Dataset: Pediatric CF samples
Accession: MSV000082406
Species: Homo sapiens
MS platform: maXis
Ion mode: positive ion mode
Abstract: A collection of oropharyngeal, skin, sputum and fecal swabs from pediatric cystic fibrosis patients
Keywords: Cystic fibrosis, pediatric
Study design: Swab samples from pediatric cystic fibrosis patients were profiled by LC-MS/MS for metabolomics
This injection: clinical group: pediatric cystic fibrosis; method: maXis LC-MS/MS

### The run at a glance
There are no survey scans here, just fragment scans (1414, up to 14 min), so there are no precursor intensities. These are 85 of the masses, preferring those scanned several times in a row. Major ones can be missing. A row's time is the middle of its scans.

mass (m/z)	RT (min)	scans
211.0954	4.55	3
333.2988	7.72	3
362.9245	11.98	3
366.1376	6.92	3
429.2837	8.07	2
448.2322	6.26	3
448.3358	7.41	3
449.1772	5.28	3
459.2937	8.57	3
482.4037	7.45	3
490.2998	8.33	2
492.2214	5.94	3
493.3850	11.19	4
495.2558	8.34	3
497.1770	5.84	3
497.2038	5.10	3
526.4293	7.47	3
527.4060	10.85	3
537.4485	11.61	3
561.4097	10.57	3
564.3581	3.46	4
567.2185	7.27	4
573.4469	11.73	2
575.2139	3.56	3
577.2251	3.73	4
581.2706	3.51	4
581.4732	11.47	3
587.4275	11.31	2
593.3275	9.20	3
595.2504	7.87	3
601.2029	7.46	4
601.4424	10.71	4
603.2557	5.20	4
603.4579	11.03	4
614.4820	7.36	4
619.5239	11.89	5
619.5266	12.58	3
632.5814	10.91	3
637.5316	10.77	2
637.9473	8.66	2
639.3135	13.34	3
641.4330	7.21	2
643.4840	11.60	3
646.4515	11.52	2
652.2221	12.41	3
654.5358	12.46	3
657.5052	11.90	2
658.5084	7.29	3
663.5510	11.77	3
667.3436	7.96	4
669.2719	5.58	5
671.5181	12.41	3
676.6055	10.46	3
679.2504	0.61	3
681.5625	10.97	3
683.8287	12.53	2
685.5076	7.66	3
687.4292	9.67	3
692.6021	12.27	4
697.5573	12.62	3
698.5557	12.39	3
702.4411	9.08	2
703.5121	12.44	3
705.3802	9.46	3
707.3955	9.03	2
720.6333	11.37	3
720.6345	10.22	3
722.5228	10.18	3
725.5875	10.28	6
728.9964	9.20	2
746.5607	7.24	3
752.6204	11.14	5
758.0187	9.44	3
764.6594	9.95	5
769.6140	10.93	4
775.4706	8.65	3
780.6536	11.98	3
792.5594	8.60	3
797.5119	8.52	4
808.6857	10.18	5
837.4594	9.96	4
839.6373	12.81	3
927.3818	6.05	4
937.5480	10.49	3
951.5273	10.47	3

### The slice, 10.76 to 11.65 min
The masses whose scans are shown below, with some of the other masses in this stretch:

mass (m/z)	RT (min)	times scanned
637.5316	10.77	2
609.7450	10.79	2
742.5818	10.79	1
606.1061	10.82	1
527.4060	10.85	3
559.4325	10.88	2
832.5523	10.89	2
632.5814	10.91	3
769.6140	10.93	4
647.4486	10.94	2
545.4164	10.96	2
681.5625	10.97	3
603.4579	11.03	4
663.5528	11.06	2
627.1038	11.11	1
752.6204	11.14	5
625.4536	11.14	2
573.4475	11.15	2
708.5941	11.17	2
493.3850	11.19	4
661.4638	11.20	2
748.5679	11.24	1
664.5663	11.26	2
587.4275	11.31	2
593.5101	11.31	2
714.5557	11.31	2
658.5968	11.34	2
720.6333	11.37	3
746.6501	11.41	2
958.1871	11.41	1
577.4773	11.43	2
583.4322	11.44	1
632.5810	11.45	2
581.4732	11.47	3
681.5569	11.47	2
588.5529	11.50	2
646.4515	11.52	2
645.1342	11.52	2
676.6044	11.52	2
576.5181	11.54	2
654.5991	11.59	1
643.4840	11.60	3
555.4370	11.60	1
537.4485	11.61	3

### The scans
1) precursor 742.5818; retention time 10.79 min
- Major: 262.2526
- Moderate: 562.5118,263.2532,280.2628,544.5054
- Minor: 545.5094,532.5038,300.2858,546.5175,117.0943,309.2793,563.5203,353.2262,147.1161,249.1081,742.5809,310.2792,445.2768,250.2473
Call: Likely formula C42H79NO9 ([M+H]+, ion C42H80NO9+). Likely class: Sphingolipids.
Peak formulas, by exact mass: 147.1161: C11H15+ | 262.2526: C18H32N+ | 280.2628: C18H34NO+ | 309.2793: C20H37O2+ | 353.2262: C27H29+ | 445.2768: C23H41O8+ | 544.5054: C36H66NO2+ | 545.5094: C40H65+ | 562.5118: C40H66O+• | 742.5809: precursor

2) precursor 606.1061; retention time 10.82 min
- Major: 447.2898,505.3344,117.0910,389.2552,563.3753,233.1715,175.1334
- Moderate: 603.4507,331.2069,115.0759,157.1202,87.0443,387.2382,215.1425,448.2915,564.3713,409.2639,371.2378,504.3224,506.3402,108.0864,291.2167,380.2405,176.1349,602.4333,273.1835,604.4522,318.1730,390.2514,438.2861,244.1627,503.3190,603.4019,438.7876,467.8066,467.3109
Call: Small ions: 117.0910 C6H13O2+, 87.0443 C4H7O2+.

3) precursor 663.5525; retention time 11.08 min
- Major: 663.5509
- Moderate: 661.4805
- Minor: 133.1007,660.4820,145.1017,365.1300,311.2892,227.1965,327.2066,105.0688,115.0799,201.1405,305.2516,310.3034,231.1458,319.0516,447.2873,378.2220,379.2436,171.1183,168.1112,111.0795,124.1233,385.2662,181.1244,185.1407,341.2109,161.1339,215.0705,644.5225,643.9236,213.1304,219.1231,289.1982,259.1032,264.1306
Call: Best ion formula, uncertain: C41H75O6+. A better scan would help confirm this.

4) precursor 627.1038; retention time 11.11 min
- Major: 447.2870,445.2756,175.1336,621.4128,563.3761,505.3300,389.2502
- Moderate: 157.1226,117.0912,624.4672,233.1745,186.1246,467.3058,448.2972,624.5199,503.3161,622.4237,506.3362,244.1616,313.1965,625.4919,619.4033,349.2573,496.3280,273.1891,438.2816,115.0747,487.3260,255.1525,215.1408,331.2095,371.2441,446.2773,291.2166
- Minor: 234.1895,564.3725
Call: Small ions: 157.1226 C9H17O2+, 117.0912 C6H13O2+.

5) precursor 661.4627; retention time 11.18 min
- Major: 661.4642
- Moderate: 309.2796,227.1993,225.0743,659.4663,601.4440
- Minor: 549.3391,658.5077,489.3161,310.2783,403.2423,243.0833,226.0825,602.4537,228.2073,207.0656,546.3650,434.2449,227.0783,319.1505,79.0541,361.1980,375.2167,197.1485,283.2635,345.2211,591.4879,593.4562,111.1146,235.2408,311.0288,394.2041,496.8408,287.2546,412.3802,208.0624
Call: Best ion formula, uncertain: C37H66NaO8+.
Peak formulas, by exact mass: 79.0541: C6H7+ | 207.0656: C11H11O4+ | 225.0743: C11H13O5+ | 226.0825: C11H14O5+• | 227.1993: C14H27O2+ | 235.2408: C17H31+ | 243.0833: C9H16NaO6+ | 283.2635: C18H35O2+ | 319.1505: C16H24NaO5+ | 345.2211: C25H29O+ | 403.2423: C22H36NaO5+ | 489.3161: C27H46NaO6+ | 549.3391: C29H50NaO8+ | 602.4537: C37H62O6+• | 661.4642: precursor

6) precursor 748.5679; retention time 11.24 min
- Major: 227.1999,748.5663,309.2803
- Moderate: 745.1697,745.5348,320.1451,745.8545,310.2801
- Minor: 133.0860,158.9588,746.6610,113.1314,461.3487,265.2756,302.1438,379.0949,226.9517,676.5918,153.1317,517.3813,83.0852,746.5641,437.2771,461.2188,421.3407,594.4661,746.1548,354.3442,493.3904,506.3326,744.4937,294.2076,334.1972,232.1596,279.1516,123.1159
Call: Composition C42H79NNaO8+; not identified further. Another ion of the same compound would help confirm this.

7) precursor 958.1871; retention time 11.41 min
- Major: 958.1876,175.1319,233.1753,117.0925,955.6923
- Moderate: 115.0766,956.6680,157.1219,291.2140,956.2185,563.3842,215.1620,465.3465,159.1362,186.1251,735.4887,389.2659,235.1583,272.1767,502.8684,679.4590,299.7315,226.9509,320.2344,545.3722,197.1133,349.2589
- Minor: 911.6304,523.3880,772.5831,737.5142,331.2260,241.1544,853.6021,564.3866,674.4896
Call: Small ions: 157.1219 C9H17O2+.

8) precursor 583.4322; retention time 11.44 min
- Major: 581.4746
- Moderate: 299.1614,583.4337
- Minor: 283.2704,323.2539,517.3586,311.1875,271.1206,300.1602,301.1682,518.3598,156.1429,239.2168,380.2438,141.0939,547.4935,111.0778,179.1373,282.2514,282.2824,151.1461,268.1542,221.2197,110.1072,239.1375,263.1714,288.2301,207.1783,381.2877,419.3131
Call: Best ion formula, uncertain: C35H60NaO5+. Another ion of the same compound would help confirm this.

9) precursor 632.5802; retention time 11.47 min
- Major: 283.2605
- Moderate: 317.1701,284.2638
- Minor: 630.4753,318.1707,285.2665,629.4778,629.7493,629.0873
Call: Likely formula C37H74O6 ([M+NH4]+, ion C37H78NO6+).

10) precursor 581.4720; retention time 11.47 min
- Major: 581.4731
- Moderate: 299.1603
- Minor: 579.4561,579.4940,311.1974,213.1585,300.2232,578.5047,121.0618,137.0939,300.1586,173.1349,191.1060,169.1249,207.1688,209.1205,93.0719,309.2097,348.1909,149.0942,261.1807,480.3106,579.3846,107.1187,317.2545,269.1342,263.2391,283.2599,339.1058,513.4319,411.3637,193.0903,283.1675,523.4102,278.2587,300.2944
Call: Best ion formula, uncertain: C33H66NaO6+. Another ion of the same compound would help confirm this.

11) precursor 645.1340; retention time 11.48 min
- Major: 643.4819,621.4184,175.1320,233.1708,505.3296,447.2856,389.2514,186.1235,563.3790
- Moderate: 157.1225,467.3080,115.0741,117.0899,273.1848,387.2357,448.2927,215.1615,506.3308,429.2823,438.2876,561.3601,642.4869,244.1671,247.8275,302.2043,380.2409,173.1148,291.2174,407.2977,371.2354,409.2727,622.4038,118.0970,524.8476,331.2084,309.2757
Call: Small ions: 157.1225 C9H17O2+, 118.0970 C4H12N3O+.

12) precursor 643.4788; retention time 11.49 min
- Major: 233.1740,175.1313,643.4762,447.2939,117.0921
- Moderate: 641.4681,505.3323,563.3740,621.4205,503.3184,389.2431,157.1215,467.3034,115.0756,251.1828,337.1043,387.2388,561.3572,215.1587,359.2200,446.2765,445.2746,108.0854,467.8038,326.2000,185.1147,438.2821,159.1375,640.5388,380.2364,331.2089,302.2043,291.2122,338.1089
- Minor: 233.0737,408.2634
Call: Small ions: 159.1375 C9H19O2+, 115.0756 C6H11O2+.

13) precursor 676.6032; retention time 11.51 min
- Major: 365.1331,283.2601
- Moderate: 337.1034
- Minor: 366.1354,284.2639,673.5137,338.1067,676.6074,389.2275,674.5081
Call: Best ion formula, uncertain: C39H82NO7+.

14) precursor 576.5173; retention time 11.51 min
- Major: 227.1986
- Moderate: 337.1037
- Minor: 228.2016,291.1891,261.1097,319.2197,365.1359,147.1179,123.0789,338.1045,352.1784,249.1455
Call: Composition C33H70NO6+; not identified further. A better scan would help confirm this.

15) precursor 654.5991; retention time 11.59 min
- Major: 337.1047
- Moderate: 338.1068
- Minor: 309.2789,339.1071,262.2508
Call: Best ion formula, uncertain: C40H80NO5+. A better scan would help confirm this.

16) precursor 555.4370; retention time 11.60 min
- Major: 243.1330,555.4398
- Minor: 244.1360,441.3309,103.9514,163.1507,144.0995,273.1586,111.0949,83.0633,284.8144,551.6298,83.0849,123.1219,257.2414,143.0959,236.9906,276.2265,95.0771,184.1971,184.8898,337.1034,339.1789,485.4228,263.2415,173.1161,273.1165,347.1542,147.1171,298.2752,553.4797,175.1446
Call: Best ion formula, uncertain: C36H59O4+. A better scan would help confirm this. Some main peaks are unassigned, so the spectrum may be mixed.

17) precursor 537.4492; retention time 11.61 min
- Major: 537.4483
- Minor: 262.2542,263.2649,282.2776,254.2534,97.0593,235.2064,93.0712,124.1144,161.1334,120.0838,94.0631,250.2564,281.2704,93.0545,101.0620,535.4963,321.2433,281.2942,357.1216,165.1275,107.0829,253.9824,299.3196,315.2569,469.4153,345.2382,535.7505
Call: Best ion formula, uncertain: C31H62NaO5+. Another ion of the same compound would help confirm this.

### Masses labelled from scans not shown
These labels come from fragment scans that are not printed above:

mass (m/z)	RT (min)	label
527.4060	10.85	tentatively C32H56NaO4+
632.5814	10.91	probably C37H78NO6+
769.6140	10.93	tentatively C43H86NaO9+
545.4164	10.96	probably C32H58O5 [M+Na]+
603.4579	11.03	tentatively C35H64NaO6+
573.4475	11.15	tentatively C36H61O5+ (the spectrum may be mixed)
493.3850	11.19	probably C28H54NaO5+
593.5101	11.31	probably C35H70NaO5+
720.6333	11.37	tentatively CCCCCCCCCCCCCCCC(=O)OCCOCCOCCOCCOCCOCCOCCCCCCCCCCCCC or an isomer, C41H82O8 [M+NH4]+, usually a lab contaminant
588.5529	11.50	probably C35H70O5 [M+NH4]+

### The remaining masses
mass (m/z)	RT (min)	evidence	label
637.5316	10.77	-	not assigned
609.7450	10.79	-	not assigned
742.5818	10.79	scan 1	probably C42H79NO9 [M+H]+
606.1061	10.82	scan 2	not assigned
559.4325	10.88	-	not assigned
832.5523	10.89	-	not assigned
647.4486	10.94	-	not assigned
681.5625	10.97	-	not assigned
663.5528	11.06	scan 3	tentatively C41H75O6+
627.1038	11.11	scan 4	not assigned
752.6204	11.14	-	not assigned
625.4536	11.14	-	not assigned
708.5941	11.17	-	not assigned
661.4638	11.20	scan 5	tentatively C37H66NaO8+
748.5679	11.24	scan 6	probably C42H79NNaO8+
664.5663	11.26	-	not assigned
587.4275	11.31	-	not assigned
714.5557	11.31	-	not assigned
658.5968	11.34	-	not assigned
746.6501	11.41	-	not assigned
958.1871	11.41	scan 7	not assigned
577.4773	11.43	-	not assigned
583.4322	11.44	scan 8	tentatively C35H60NaO5+
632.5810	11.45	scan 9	probably C37H74O6 [M+NH4]+
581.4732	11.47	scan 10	tentatively C33H66NaO6+
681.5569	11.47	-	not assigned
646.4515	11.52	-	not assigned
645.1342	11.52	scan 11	not assigned
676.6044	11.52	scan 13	tentatively C39H82NO7+
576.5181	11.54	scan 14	probably C33H70NO6+
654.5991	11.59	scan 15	tentatively C40H80NO5+
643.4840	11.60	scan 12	not assigned
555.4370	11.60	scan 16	tentatively C36H59O4+ (the spectrum may be mixed)
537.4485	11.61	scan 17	tentatively C31H62NaO5+